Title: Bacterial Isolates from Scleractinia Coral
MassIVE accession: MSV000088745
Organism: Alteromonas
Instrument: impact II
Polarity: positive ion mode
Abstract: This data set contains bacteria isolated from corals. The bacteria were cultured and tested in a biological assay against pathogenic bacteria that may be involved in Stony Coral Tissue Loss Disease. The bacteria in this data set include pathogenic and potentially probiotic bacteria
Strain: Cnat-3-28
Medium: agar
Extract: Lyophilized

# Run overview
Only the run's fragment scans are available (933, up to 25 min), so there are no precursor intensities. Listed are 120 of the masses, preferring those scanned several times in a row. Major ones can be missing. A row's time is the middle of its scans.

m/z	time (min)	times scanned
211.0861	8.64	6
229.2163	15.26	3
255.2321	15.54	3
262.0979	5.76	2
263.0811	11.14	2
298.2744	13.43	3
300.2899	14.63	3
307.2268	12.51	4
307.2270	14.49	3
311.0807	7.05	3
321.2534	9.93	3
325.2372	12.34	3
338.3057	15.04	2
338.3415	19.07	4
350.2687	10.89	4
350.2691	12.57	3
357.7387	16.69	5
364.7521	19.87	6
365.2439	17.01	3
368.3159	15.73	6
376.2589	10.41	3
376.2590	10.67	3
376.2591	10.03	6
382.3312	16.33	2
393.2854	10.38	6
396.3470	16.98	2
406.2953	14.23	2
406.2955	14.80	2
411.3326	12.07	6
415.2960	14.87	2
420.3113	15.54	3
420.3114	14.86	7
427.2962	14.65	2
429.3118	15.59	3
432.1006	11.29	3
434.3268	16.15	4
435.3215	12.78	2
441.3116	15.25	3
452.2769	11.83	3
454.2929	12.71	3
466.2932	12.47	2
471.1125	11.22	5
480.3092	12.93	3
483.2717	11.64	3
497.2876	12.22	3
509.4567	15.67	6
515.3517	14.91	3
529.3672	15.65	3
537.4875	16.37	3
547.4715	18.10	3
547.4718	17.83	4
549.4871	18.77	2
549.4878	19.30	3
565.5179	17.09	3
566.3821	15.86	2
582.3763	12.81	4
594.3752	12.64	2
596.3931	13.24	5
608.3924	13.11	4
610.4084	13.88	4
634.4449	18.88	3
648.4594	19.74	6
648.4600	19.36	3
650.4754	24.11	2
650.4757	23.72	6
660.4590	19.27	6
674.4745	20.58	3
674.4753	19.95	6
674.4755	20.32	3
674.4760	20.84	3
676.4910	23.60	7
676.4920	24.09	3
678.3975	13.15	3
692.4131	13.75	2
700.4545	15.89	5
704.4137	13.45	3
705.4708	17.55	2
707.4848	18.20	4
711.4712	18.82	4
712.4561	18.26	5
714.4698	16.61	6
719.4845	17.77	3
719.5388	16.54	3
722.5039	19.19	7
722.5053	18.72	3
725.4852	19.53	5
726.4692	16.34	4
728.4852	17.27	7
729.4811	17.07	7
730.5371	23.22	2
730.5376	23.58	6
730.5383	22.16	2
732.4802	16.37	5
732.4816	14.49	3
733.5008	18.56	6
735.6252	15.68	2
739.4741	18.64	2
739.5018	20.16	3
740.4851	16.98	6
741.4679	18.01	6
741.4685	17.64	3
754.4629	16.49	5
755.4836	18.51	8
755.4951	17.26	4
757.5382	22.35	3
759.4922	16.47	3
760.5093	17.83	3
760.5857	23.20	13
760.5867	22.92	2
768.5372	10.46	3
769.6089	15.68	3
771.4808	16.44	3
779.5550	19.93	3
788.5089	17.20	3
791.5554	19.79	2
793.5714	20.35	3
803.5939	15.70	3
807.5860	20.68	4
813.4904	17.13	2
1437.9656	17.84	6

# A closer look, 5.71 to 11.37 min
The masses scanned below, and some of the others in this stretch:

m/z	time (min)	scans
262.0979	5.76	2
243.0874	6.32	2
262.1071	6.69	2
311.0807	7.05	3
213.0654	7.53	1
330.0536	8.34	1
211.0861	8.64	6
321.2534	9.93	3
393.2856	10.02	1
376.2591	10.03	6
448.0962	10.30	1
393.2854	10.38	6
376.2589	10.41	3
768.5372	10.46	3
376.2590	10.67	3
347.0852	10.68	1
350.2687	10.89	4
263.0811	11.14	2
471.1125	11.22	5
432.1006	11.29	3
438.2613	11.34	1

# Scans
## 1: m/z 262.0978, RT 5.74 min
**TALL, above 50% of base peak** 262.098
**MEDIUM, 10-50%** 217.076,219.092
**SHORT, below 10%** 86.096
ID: [M+H]+ of C16H11N3O; best candidate, uncertain: 10H-indolo[3,2-b]quinoline-11-carboxamide, NC(=O)c1c2ccccc2nc2c1[nH]c1ccccc12.
Chance of each structure for C16H11N3O [M+H]+:
0.64 10H-indolo[3,2-b]quinoline-11-carboxamide, NC(=O)c1c2ccccc2nc2c1[nH]c1ccccc12
0.36 none of these
Assigned peaks:
m/z 217.076 C15H9N2+ loss of CH3NO
m/z 219.092 C15H11N2+ loss of HNCO
m/z 262.098 C16H12N3O+ (precursor)

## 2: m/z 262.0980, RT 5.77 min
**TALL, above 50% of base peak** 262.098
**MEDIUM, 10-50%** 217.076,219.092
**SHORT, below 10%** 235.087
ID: [M+H]+ of C16H11N3O; best candidate, uncertain: 10H-indolo[3,2-b]quinoline-11-carboxamide, NC(=O)c1c2ccccc2nc2c1[nH]c1ccccc12.
Chance of each structure for C16H11N3O [M+H]+:
0.64 10H-indolo[3,2-b]quinoline-11-carboxamide, NC(=O)c1c2ccccc2nc2c1[nH]c1ccccc12
0.36 none of these
Assigned peaks:
m/z 217.076 C15H9N2+ loss of CH3NO
m/z 219.092 C15H11N2+ loss of HNCO
m/z 235.087 C15H11N2O+ loss of HCN
m/z 262.098 C16H12N3O+ (precursor)

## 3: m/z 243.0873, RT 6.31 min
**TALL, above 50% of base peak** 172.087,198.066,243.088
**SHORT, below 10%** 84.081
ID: [M+H]+ of C12H10N4O2; best candidate, uncertain: lumichrome, Cc1cc2nc3[nH]c(=O)[nH]c(=O)c3nc2cc1C. Likely class: Pteridines and derivatives.
Chance of each structure for C12H10N4O2 [M+H]+:
0.52 lumichrome, Cc1cc2nc3[nH]c(=O)[nH]c(=O)c3nc2cc1C
0.04 9,10-dimethylbenzo[g]pteridine-2,4-dione, Cc1cccc2nc3c(=O)[nH]c(=O)nc-3n(C)c12
0.03 6,7-dimethyl-1H-benzo[g]pteridine-2,4-dione, Cc1ccc2nc3[nH]c(=O)[nH]c(=O)c3nc2c1C
0.41 none of these
Assigned peaks:
m/z 172.087 C10H10N3+ loss of C2HNO2
m/z 198.066 C11H8N3O+ loss of CH3NO
m/z 243.088 C12H11N4O2+ (precursor)

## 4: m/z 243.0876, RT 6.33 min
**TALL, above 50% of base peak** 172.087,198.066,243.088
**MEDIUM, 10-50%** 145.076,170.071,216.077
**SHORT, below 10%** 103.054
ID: lumichrome, C12H10N4O2, [M+H]+, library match (level 2). SMILES Cc1cc2nc3nc(O)nc(O)c3nc2cc1C. Class: Pteridines and derivatives.
Assigned peaks:
m/z 103.054 C8H7+
m/z 145.076 C9H9N2+ loss of C3H2N2O2
m/z 170.071 C10H8N3+ loss of C2H3NO2
m/z 172.087 C10H10N3+ loss of C2HNO2
m/z 198.066 C11H8N3O+ loss of CH3NO
m/z 216.077 C11H10N3O2+ loss of HCN
m/z 243.088 C12H11N4O2+ (precursor)

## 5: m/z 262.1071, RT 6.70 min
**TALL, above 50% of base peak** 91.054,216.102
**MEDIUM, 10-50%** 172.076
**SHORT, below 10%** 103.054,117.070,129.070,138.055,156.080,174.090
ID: C14H16NO4+; most likely C14H15NO4 as [M+H]+. No structure assigned.
Assigned peaks:
m/z 91.054 C7H7+
m/z 103.054 C8H7+
m/z 117.070 C9H9+
m/z 129.070 C10H9+
m/z 138.055 C7H8NO2+
m/z 156.080 C11H10N+
m/z 172.076 C11H10NO+ loss of C3H6O3
m/z 216.102 C13H14NO2+ loss of CH2O2

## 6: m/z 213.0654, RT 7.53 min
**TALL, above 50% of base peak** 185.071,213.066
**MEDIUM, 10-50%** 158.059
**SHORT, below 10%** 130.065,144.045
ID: [M+H]+ of C12H8N2O2; a weak lead is 2-Amino-3H-phenoxazin-3-one, Nc1cc2nc3ccccc3oc-2cc1=O or something close to it.
Chance of each structure for C12H8N2O2 [M+H]+:
0.21 2-Amino-3H-phenoxazin-3-one, Nc1cc2nc3ccccc3oc-2cc1=O
0.14 2-methyl-3H-benzo[e]benzimidazole-4,5-dione, Cc1nc2c([nH]1)C(=O)C(=O)c1ccccc1-2
0.65 none of these
Assigned peaks:
m/z 130.065 C9H8N+ loss of C3HNO2
m/z 158.059 C10H8NO+ loss of C2HNO
m/z 185.071 C11H9N2O+ loss of CO
m/z 213.066 C12H9N2O2+ (precursor)

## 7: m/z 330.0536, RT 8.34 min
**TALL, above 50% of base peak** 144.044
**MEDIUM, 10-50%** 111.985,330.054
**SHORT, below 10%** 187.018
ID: Likely Indolokine A3, O=C(O)CNC(=O)c1csc(C(=O)c2c[nH]c3ccccc23)n1 (C15H11N3O4S, [M+H]+). Likely class: Carboxylic acids and derivatives.
Chance of each structure for C15H11N3O4S [M+H]+:
0.74 Indolokine A3, O=C(O)CNC(=O)c1csc(C(=O)c2c[nH]c3ccccc23)n1
0.26 none of these
Assigned peaks:
m/z 111.985 C4H2NOS+
m/z 144.044 C9H6NO+ (*C(=O)c1c[nH]c2ccccc12)
m/z 330.054 C15H12N3O4S+ (precursor)

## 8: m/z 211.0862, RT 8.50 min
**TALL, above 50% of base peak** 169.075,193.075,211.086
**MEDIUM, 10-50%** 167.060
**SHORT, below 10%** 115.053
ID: Likely 1-acetyl beta carboline, CC(=O)c1nccc2c1[nH]c1ccccc12 (C13H10N2O, [M+H]+).
Chance of each structure for C13H10N2O [M+H]+:
0.74 1-acetyl beta carboline, CC(=O)c1nccc2c1[nH]c1ccccc12
0.05 1-(3H-benzo[e]benzimidazol-2-yl)ethanone, CC(=O)c1nc2c(ccc3ccccc32)[nH]1
0.21 none of these
Assigned peaks:
m/z 115.053 C9H7+ loss of C4H4N2O
m/z 167.060 C11H7N2+ loss of C2H4O
m/z 169.075 C11H9N2+ loss of C2H2O
m/z 193.075 C13H9N2+ loss of H2O
m/z 211.086 C13H11N2O+ (precursor)

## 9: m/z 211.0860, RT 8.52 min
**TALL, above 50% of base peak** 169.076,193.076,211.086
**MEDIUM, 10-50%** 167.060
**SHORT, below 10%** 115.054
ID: Likely 1-acetyl beta carboline, CC(=O)c1nccc2c1[nH]c1ccccc12 (C13H10N2O, [M+H]+).
Chance of each structure for C13H10N2O [M+H]+:
0.74 1-acetyl beta carboline, CC(=O)c1nccc2c1[nH]c1ccccc12
0.05 1-(3H-benzo[e]benzimidazol-2-yl)ethanone, CC(=O)c1nc2c(ccc3ccccc32)[nH]1
0.21 none of these
Assigned peaks:
m/z 115.054 C9H7+ loss of C4H4N2O
m/z 167.060 C11H7N2+ loss of C2H4O
m/z 169.076 C11H9N2+ loss of C2H2O
m/z 193.076 C13H9N2+ loss of H2O
m/z 211.086 C13H11N2O+ (precursor)

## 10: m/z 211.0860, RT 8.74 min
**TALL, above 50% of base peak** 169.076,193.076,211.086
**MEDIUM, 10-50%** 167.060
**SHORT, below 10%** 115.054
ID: Likely 1-acetyl beta carboline, CC(=O)c1nccc2c1[nH]c1ccccc12 (C13H10N2O, [M+H]+).
Chance of each structure for C13H10N2O [M+H]+:
0.74 1-acetyl beta carboline, CC(=O)c1nccc2c1[nH]c1ccccc12
0.05 1-(3H-benzo[e]benzimidazol-2-yl)ethanone, CC(=O)c1nc2c(ccc3ccccc32)[nH]1
0.21 none of these
Assigned peaks:
m/z 115.054 C9H7+ loss of C4H4N2O
m/z 167.060 C11H7N2+ loss of C2H4O
m/z 169.076 C11H9N2+ loss of C2H2O
m/z 193.076 C13H9N2+ loss of H2O
m/z 211.086 C13H11N2O+ (precursor)

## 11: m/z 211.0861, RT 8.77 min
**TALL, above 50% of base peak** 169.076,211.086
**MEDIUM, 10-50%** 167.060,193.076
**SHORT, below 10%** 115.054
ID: Likely 1-acetyl beta carboline, CC(=O)c1nccc2c1[nH]c1ccccc12 (C13H10N2O, [M+H]+).
Chance of each structure for C13H10N2O [M+H]+:
0.74 1-acetyl beta carboline, CC(=O)c1nccc2c1[nH]c1ccccc12
0.05 1-(3H-benzo[e]benzimidazol-2-yl)ethanone, CC(=O)c1nc2c(ccc3ccccc32)[nH]1
0.21 none of these
Assigned peaks:
m/z 115.054 C9H7+ loss of C4H4N2O
m/z 167.060 C11H7N2+ loss of C2H4O
m/z 169.076 C11H9N2+ loss of C2H2O
m/z 193.076 C13H9N2+ loss of H2O
m/z 211.086 C13H11N2O+ (precursor)

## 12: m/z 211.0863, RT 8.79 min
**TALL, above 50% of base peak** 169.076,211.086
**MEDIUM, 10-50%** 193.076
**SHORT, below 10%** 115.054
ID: Likely 1-acetyl beta carboline, CC(=O)c1nccc2c1[nH]c1ccccc12 (C13H10N2O, [M+H]+).
Chance of each structure for C13H10N2O [M+H]+:
0.74 1-acetyl beta carboline, CC(=O)c1nccc2c1[nH]c1ccccc12
0.05 1-(3H-benzo[e]benzimidazol-2-yl)ethanone, CC(=O)c1nc2c(ccc3ccccc32)[nH]1
0.21 none of these
Assigned peaks:
m/z 115.054 C9H7+ loss of C4H4N2O
m/z 169.076 C11H9N2+ loss of C2H2O
m/z 193.076 C13H9N2+ loss of H2O
m/z 211.086 C13H11N2O+ (precursor)

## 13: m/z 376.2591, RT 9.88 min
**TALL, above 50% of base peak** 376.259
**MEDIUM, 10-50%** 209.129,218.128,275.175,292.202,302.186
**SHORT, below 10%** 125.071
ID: [M+H]+ of C21H33N3O3; best candidate, uncertain: CC(C)(C)C(=O)Nc1cc(NC(=O)C(C)(C)C)cc(NC(=O)C(C)(C)C)c1. Likely class: Benzene and substituted derivatives.
Chance of each structure for C21H33N3O3 [M+H]+:
0.68 CC(C)(C)C(=O)Nc1cc(NC(=O)C(C)(C)C)cc(NC(=O)C(C)(C)C)c1
0.32 none of these
Assigned peaks:
m/z 125.071 C6H9N2O+
m/z 209.129 C11H17N2O2+
m/z 218.128 C12H16N3O+
m/z 275.175 C16H23N2O2+
m/z 292.202 C16H26N3O2+ loss of C5H8O
m/z 302.186 C17H24N3O2+ loss of C4H10O
m/z 376.259 C21H34N3O3+ (precursor)

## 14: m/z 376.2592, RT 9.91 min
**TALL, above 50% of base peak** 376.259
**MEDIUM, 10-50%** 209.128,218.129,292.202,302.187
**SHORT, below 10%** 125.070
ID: Likely CC(C)(C)C(=O)Nc1cc(NC(=O)C(C)(C)C)cc(NC(=O)C(C)(C)C)c1 (C21H33N3O3, [M+H]+). Likely class: Benzene and substituted derivatives.
Chance of each structure for C21H33N3O3 [M+H]+:
0.71 CC(C)(C)C(=O)Nc1cc(NC(=O)C(C)(C)C)cc(NC(=O)C(C)(C)C)c1
0.29 none of these
Assigned peaks:
m/z 125.070 C6H9N2O+
m/z 209.128 C11H17N2O2+
m/z 218.129 C12H16N3O+
m/z 292.202 C16H26N3O2+ (*Nc1cc(NC(=O)C(C)(C)C)cc(NC(=O)C(C)(C)C)c1)
m/z 302.187 C17H24N3O2+ loss of C4H10O
m/z 376.259 C21H34N3O3+ (precursor)

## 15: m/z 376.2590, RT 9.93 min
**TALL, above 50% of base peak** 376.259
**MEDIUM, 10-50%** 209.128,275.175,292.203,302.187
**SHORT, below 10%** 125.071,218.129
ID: [M+H]+ of C21H33N3O3; best candidate, uncertain: CC(C)(C)C(=O)Nc1cc(NC(=O)C(C)(C)C)cc(NC(=O)C(C)(C)C)c1. Likely class: Benzene and substituted derivatives.
Chance of each structure for C21H33N3O3 [M+H]+:
0.68 CC(C)(C)C(=O)Nc1cc(NC(=O)C(C)(C)C)cc(NC(=O)C(C)(C)C)c1
0.32 none of these
Assigned peaks:
m/z 125.071 C6H9N2O+
m/z 209.128 C11H17N2O2+
m/z 218.129 C12H16N3O+
m/z 275.175 C16H23N2O2+
m/z 292.203 C16H26N3O2+ loss of C5H8O
m/z 302.187 C17H24N3O2+ loss of C4H10O
m/z 376.259 C21H34N3O3+ (precursor)

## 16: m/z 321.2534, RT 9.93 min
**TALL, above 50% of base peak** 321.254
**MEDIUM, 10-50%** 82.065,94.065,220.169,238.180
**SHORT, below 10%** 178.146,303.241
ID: Best ion formula, uncertain: C19H33N2O2+.
Assigned peaks:
m/z 82.065 C5H8N+
m/z 94.065 C6H8N+
m/z 178.146 C11H18N2+•
m/z 220.169 C14H22NO+
m/z 238.180 C14H24NO2+ loss of C5H9N
m/z 303.241 C19H31N2O+ loss of H2O
m/z 321.254 C19H33N2O2+ (precursor)

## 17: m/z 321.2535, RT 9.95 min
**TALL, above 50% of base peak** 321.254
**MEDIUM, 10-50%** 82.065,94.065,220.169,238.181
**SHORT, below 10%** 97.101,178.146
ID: Best ion formula, uncertain: C19H33N2O2+.
Assigned peaks:
m/z 82.065 C5H8N+
m/z 94.065 C6H8N+
m/z 97.101 C7H13+
m/z 178.146 C11H18N2+•
m/z 220.169 C14H22NO+
m/z 238.181 C14H24NO2+ loss of C5H9N
m/z 321.254 C19H33N2O2+ (precursor)

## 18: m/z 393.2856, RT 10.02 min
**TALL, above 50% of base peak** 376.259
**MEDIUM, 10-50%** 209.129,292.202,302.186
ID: Elutes with scan 14, and the two masses fit one molecule, C21H33N3O3, as [M+H]+ there and [M+NH4]+ here. [M+NH4]+ of C21H33N3O3; best candidate, uncertain: CC(C)(C)C(=O)Nc1cc(NC(=O)C(C)(C)C)cc(NC(=O)C(C)(C)C)c1. Likely class: Benzene and substituted derivatives.
Chance of each structure for C21H33N3O3 [M+NH4]+:
0.65 CC(C)(C)C(=O)Nc1cc(NC(=O)C(C)(C)C)cc(NC(=O)C(C)(C)C)c1
0.05 N-[3,5-bis(2-methylbutanoylamino)phenyl]-2-methylbutanamide, CCC(C)C(=O)Nc1cc(NC(=O)C(C)CC)cc(NC(=O)C(C)CC)c1
0.30 none of these
Assigned peaks:
m/z 209.129 C11H17N2O2+
m/z 292.202 C16H26N3O2+
m/z 302.186 C19H26O3+•
m/z 376.259 C21H34N3O3+ loss of NH3

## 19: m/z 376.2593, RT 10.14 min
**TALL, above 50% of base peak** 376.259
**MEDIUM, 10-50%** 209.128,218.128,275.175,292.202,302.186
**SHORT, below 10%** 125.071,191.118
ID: [M+H]+ of C21H33N3O3; best candidate, uncertain: CC(C)(C)C(=O)Nc1cc(NC(=O)C(C)(C)C)cc(NC(=O)C(C)(C)C)c1. Likely class: Benzene and substituted derivatives.
Chance of each structure for C21H33N3O3 [M+H]+:
0.69 CC(C)(C)C(=O)Nc1cc(NC(=O)C(C)(C)C)cc(NC(=O)C(C)(C)C)c1
0.31 none of these
Assigned peaks:
m/z 125.071 C6H9N2O+
m/z 191.118 C11H15N2O+
m/z 209.128 C11H17N2O2+
m/z 218.128 C12H16N3O+
m/z 275.175 C16H23N2O2+
m/z 292.202 C16H26N3O2+ loss of C5H8O
m/z 302.186 C17H24N3O2+ loss of C4H10O
m/z 376.259 C21H34N3O3+ (precursor)

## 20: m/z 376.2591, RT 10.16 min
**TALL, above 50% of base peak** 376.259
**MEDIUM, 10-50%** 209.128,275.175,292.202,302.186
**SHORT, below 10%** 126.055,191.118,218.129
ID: [M+H]+ of C21H33N3O3; best candidate, uncertain: CC(C)(C)C(=O)Nc1cc(NC(=O)C(C)(C)C)cc(NC(=O)C(C)(C)C)c1. Likely class: Benzene and substituted derivatives.
Chance of each structure for C21H33N3O3 [M+H]+:
0.69 CC(C)(C)C(=O)Nc1cc(NC(=O)C(C)(C)C)cc(NC(=O)C(C)(C)C)c1
0.31 none of these
Assigned peaks:
m/z 126.055 C6H8NO2+
m/z 191.118 C11H15N2O+
m/z 209.128 C11H17N2O2+
m/z 218.129 C12H16N3O+
m/z 275.175 C16H23N2O2+
m/z 292.202 C16H26N3O2+ loss of C5H8O
m/z 302.186 C17H24N3O2+ loss of C4H10O
m/z 376.259 C21H34N3O3+ (precursor)

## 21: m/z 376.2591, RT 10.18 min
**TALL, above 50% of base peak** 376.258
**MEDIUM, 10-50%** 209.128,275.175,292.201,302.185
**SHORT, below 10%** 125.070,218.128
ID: [M+H]+ of C21H33N3O3; best candidate, uncertain: CC(C)(C)C(=O)Nc1cc(NC(=O)C(C)(C)C)cc(NC(=O)C(C)(C)C)c1. Likely class: Benzene and substituted derivatives.
Chance of each structure for C21H33N3O3 [M+H]+:
0.68 CC(C)(C)C(=O)Nc1cc(NC(=O)C(C)(C)C)cc(NC(=O)C(C)(C)C)c1
0.32 none of these
Assigned peaks:
m/z 125.070 C6H9N2O+
m/z 209.128 C11H17N2O2+
m/z 218.128 C12H16N3O+
m/z 275.175 C16H23N2O2+
m/z 292.201 C16H26N3O2+ loss of C5H8O
m/z 302.185 C17H24N3O2+ loss of C4H10O
m/z 376.258 C21H34N3O3+ (precursor)

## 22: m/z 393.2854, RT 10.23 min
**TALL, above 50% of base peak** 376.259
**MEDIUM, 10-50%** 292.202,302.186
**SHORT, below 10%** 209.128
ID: [M+NH4]+ of C21H33N3O3; best candidate, uncertain: CC(C)(C)C(=O)Nc1cc(NC(=O)C(C)(C)C)cc(NC(=O)C(C)(C)C)c1. Likely class: Benzene and substituted derivatives.
Chance of each structure for C21H33N3O3 [M+NH4]+:
0.65 CC(C)(C)C(=O)Nc1cc(NC(=O)C(C)(C)C)cc(NC(=O)C(C)(C)C)c1
0.05 N-[3,5-bis(2-methylbutanoylamino)phenyl]-2-methylbutanamide, CCC(C)C(=O)Nc1cc(NC(=O)C(C)CC)cc(NC(=O)C(C)CC)c1
0.30 none of these
Assigned peaks:
m/z 209.128 C11H17N2O2+
m/z 292.202 C16H26N3O2+
m/z 302.186 C19H26O3+•
m/z 376.259 C21H34N3O3+ loss of NH3

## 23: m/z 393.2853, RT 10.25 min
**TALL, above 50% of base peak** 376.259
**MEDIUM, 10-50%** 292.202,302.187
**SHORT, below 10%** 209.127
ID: [M+NH4]+ of C21H33N3O3; best candidate, uncertain: CC(C)(C)C(=O)Nc1cc(NC(=O)C(C)(C)C)cc(NC(=O)C(C)(C)C)c1. Likely class: Benzene and substituted derivatives.
Chance of each structure for C21H33N3O3 [M+NH4]+:
0.65 CC(C)(C)C(=O)Nc1cc(NC(=O)C(C)(C)C)cc(NC(=O)C(C)(C)C)c1
0.05 N-[3,5-bis(2-methylbutanoylamino)phenyl]-2-methylbutanamide, CCC(C)C(=O)Nc1cc(NC(=O)C(C)CC)cc(NC(=O)C(C)CC)c1
0.30 none of these
Assigned peaks:
m/z 209.127 C11H17N2O2+
m/z 292.202 C16H26N3O2+
m/z 302.187 C19H26O3+•
m/z 376.259 C21H34N3O3+ loss of NH3

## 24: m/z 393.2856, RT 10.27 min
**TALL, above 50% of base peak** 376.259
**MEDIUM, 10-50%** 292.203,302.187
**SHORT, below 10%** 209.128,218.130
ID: [M+NH4]+ of C21H33N3O3; best candidate, uncertain: CC(C)(C)C(=O)Nc1cc(NC(=O)C(C)(C)C)cc(NC(=O)C(C)(C)C)c1. Likely class: Benzene and substituted derivatives.
Chance of each structure for C21H33N3O3 [M+NH4]+:
0.65 CC(C)(C)C(=O)Nc1cc(NC(=O)C(C)(C)C)cc(NC(=O)C(C)(C)C)c1
0.05 N-[3,5-bis(2-methylbutanoylamino)phenyl]-2-methylbutanamide, CCC(C)C(=O)Nc1cc(NC(=O)C(C)CC)cc(NC(=O)C(C)CC)c1
0.30 none of these
Assigned peaks:
m/z 209.128 C11H17N2O2+
m/z 292.203 C16H26N3O2+
m/z 302.187 C19H26O3+•
m/z 376.259 C21H34N3O3+ loss of NH3

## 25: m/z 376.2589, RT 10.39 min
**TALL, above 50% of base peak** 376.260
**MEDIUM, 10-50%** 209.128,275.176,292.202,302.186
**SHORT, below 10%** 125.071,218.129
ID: Elutes with scan 22, and the two masses fit one molecule, C21H33N3O3, as [M+NH4]+ there and [M+H]+ here. [M+H]+ of C21H33N3O3; best candidate, uncertain: CC(C)(C)C(=O)Nc1cc(NC(=O)C(C)(C)C)cc(NC(=O)C(C)(C)C)c1. Likely class: Benzene and substituted derivatives.
Chance of each structure for C21H33N3O3 [M+H]+:
0.68 CC(C)(C)C(=O)Nc1cc(NC(=O)C(C)(C)C)cc(NC(=O)C(C)(C)C)c1
0.32 none of these
Assigned peaks:
m/z 125.071 C6H9N2O+
m/z 209.128 C11H17N2O2+
m/z 218.129 C12H16N3O+
m/z 275.176 C16H23N2O2+
m/z 292.202 C16H26N3O2+ loss of C5H8O
m/z 302.186 C17H24N3O2+ loss of C4H10O
m/z 376.260 C21H34N3O3+ (precursor)

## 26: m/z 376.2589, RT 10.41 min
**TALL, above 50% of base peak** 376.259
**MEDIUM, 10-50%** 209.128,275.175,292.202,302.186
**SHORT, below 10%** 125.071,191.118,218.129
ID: Elutes with scan 22, and together they fit one molecule, C21H33N3O3, as [M+NH4]+ there and [M+H]+ here. [M+H]+ of C21H33N3O3; best candidate, uncertain: CC(C)(C)C(=O)Nc1cc(NC(=O)C(C)(C)C)cc(NC(=O)C(C)(C)C)c1. Likely class: Benzene and substituted derivatives.
Chance of each structure for C21H33N3O3 [M+H]+:
0.69 CC(C)(C)C(=O)Nc1cc(NC(=O)C(C)(C)C)cc(NC(=O)C(C)(C)C)c1
0.31 none of these
Assigned peaks:
m/z 125.071 C6H9N2O+
m/z 191.118 C11H15N2O+
m/z 209.128 C11H17N2O2+
m/z 218.129 C12H16N3O+
m/z 275.175 C16H23N2O2+
m/z 292.202 C16H26N3O2+ loss of C5H8O
m/z 302.186 C17H24N3O2+ loss of C4H10O
m/z 376.259 C21H34N3O3+ (precursor)

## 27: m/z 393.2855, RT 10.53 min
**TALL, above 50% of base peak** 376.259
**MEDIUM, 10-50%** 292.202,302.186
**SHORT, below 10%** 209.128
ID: [M+NH4]+ of C21H33N3O3; best candidate, uncertain: CC(C)(C)C(=O)Nc1cc(NC(=O)C(C)(C)C)cc(NC(=O)C(C)(C)C)c1. Likely class: Benzene and substituted derivatives.
Chance of each structure for C21H33N3O3 [M+NH4]+:
0.65 CC(C)(C)C(=O)Nc1cc(NC(=O)C(C)(C)C)cc(NC(=O)C(C)(C)C)c1
0.05 N-[3,5-bis(2-methylbutanoylamino)phenyl]-2-methylbutanamide, CCC(C)C(=O)Nc1cc(NC(=O)C(C)CC)cc(NC(=O)C(C)CC)c1
0.30 none of these
Assigned peaks:
m/z 209.128 C11H17N2O2+
m/z 292.202 C16H26N3O2+
m/z 302.186 C19H26O3+•
m/z 376.259 C21H34N3O3+ loss of NH3

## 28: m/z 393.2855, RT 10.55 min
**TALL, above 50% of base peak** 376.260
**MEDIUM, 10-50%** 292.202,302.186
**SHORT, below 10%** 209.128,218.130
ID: Composition C21H37N4O3+; not identified further. Likely class: Benzene and substituted derivatives.
Assigned peaks:
m/z 209.128 C11H17N2O2+
m/z 292.202 C16H26N3O2+
m/z 302.186 C19H26O3+•
m/z 376.260 C21H34N3O3+ loss of NH3

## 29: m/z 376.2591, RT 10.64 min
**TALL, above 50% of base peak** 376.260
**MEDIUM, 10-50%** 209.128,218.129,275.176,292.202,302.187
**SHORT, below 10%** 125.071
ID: [M+H]+ of C21H33N3O3; best candidate, uncertain: CC(C)(C)C(=O)Nc1cc(NC(=O)C(C)(C)C)cc(NC(=O)C(C)(C)C)c1. Likely class: Benzene and substituted derivatives.
Chance of each structure for C21H33N3O3 [M+H]+:
0.68 CC(C)(C)C(=O)Nc1cc(NC(=O)C(C)(C)C)cc(NC(=O)C(C)(C)C)c1
0.32 none of these
Assigned peaks:
m/z 125.071 C6H9N2O+
m/z 209.128 C11H17N2O2+
m/z 218.129 C12H16N3O+
m/z 275.176 C16H23N2O2+
m/z 292.202 C16H26N3O2+ loss of C5H8O
m/z 302.187 C17H24N3O2+ loss of C4H10O
m/z 376.260 C21H34N3O3+ (precursor)

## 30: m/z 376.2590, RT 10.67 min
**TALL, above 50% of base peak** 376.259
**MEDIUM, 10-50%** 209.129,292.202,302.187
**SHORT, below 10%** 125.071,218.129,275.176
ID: [M+H]+ of C21H33N3O3; best candidate, uncertain: CC(C)(C)C(=O)Nc1cc(NC(=O)C(C)(C)C)cc(NC(=O)C(C)(C)C)c1. Likely class: Benzene and substituted derivatives.
Chance of each structure for C21H33N3O3 [M+H]+:
0.68 CC(C)(C)C(=O)Nc1cc(NC(=O)C(C)(C)C)cc(NC(=O)C(C)(C)C)c1
0.32 none of these
Assigned peaks:
m/z 125.071 C6H9N2O+
m/z 209.129 C11H17N2O2+
m/z 218.129 C12H16N3O+
m/z 275.176 C16H23N2O2+
m/z 292.202 C16H26N3O2+ loss of C5H8O
m/z 302.187 C17H24N3O2+ loss of C4H10O
m/z 376.259 C21H34N3O3+ (precursor)

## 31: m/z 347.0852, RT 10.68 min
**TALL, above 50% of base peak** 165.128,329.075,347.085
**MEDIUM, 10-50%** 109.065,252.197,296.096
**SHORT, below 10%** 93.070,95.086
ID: Losses from the precursor: H2O to 329.075. Low-mass fragments fit 95.086 C7H11+, 93.070 C7H9+.

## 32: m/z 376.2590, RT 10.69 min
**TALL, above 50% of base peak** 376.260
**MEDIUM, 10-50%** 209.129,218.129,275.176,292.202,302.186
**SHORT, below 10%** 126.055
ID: [M+H]+ of C21H33N3O3; best candidate, uncertain: CC(C)(C)C(=O)Nc1cc(NC(=O)C(C)(C)C)cc(NC(=O)C(C)(C)C)c1. Likely class: Benzene and substituted derivatives.
Chance of each structure for C21H33N3O3 [M+H]+:
0.68 CC(C)(C)C(=O)Nc1cc(NC(=O)C(C)(C)C)cc(NC(=O)C(C)(C)C)c1
0.32 none of these
Assigned peaks:
m/z 126.055 C6H8NO2+
m/z 209.129 C11H17N2O2+
m/z 218.129 C12H16N3O+
m/z 275.176 C16H23N2O2+
m/z 292.202 C16H26N3O2+ loss of C5H8O
m/z 302.186 C17H24N3O2+ loss of C4H10O
m/z 376.260 C21H34N3O3+ (precursor)

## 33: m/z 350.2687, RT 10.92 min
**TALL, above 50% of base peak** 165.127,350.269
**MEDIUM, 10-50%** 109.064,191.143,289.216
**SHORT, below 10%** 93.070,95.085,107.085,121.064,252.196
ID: Composition C21H36NO3+; not identified further.
Assigned peaks:
m/z 93.070 C7H9+
m/z 95.085 C7H11+
m/z 107.085 C8H11+
m/z 109.064 C7H9O+
m/z 121.064 C8H9O+
m/z 165.127 C11H17O+
m/z 191.143 C13H19O+
m/z 252.196 C15H26NO2+ loss of C6H10O
m/z 289.216 C19H29O2+ loss of C2H7NO
m/z 350.269 C21H36NO3+ (precursor)

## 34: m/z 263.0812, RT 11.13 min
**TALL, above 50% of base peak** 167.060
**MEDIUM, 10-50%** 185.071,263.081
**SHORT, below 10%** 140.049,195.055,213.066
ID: [M+H]+ of C16H10N2O2; best candidate, uncertain: furan-2-yl(9H-pyrido[3,4-b]indol-1-yl)methanone, O=C(c1ccco1)c1nccc2c1[nH]c1ccccc12.
Chance of each structure for C16H10N2O2 [M+H]+:
0.66 furan-2-yl(9H-pyrido[3,4-b]indol-1-yl)methanone, O=C(c1ccco1)c1nccc2c1[nH]c1ccccc12
0.03 furan-2-yl(pyrrolo[1,2-a]quinoxalin-4-yl)methanone, O=C(c1ccco1)c1nc2ccccc2n2cccc12
0.31 none of these
Assigned peaks:
m/z 140.049 C10H6N+
m/z 167.060 C11H7N2+ loss of C5H4O2
m/z 195.055 C12H7N2O+ loss of C4H4O
m/z 213.066 C12H9N2O2+ loss of C4H2
m/z 263.081 C16H11N2O2+ (precursor)

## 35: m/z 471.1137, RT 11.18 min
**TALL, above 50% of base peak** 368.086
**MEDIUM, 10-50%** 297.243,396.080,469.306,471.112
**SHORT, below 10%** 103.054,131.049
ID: Losses from the precursor: C2H5NO2 to 396.080. Low-mass fragments fit 103.054 C8H7+.

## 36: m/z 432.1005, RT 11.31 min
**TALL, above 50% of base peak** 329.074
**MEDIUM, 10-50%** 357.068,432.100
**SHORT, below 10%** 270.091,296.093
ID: Losses from the precursor: C2H5NO2 to 357.068. Ranked ion formulas (unconfirmed): C23H18N3O4S+, score 0.15.

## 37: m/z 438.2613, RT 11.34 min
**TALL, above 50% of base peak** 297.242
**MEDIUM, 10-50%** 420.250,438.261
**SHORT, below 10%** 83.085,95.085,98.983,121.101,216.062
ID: LPE 15:1, C20H40NO7P, [M+H]+; lysophosphatidylethanolamine by its class-specific fragments.
Assigned peaks:
m/z 83.085 C6H11+
m/z 98.983 H4O4P+
m/z 216.062 C5H15NO6P+
m/z 297.242 C18H33O3+
m/z 420.250 C20H39NO6P+ loss of H2O
m/z 438.261 C20H41NO7P+ (precursor)

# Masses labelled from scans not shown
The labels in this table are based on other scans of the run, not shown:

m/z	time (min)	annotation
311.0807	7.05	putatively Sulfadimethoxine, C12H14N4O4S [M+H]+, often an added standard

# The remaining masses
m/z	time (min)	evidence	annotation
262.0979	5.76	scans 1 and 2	tentatively 10H-indolo[3,2-b]quinoline-11-carboxamide, C16H11N3O [M+H]+
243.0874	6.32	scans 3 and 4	putatively lumichrome, C12H10N4O2 [M+H]+
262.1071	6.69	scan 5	probably C14H15NO4 [M+H]+
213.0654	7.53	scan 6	tentatively 2-Amino-3H-phenoxazin-3-one or an isomer, C12H8N2O2 [M+H]+
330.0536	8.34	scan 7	likely Indolokine A3, C15H11N3O4S [M+H]+
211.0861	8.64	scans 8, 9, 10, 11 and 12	likely 1-acetyl beta carboline, C13H10N2O [M+H]+
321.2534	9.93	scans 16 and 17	tentatively C19H33N2O2+
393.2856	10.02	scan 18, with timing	probably [M+NH4]+ of the molecule that gives 376.2591 (C21H33N3O3), usually a lab contaminant
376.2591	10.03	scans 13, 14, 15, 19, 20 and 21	likely CC(C)(C)C(=O)Nc1cc(NC(=O)C(C)(C)C)cc(NC(=O)C(C)(C)C)c1, C21H33N3O3 [M+H]+, usually a lab contaminant
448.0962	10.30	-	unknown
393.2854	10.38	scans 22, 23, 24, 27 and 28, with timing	probably [M+NH4]+ of the molecule that gives 376.2589 (C21H33N3O3), usually a lab contaminant
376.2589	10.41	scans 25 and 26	tentatively CC(C)(C)C(=O)Nc1cc(NC(=O)C(C)(C)C)cc(NC(=O)C(C)(C)C)c1, C21H33N3O3 [M+H]+, usually a lab contaminant
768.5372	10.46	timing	probably [2M+NH4]+ of the molecule that gives 376.2589 (C21H33N3O3), usually a lab contaminant
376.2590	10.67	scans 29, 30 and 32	tentatively CC(C)(C)C(=O)Nc1cc(NC(=O)C(C)(C)C)cc(NC(=O)C(C)(C)C)c1, C21H33N3O3 [M+H]+, usually a lab contaminant
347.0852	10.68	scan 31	unknown
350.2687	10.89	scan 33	C21H36NO3+
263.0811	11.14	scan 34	tentatively furan-2-yl(9H-pyrido[3,4-b]indol-1-yl)methanone, C16H10N2O2 [M+H]+
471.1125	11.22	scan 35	unknown
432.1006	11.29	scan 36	unknown
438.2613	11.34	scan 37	LPE 15:1, C20H40NO7P [M+H]+

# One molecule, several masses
- At 10.03 min, 2 masses probably come from one molecule, likely CC(C)(C)C(=O)Nc1cc(NC(=O)C(C)(C)C)cc(NC(=O)C(C)(C)C)c1 (C21H33N3O3), usually a lab contaminant: 376.2591 [M+H]+ and 393.2856 [M+NH4]+.
- At 10.41 min, 3 masses probably come from one molecule, tentatively CC(C)(C)C(=O)Nc1cc(NC(=O)C(C)(C)C)cc(NC(=O)C(C)(C)C)c1 (C21H33N3O3), usually a lab contaminant: 376.2589 [M+H]+, 393.2854 [M+NH4]+ and 768.5372 [2M+NH4]+.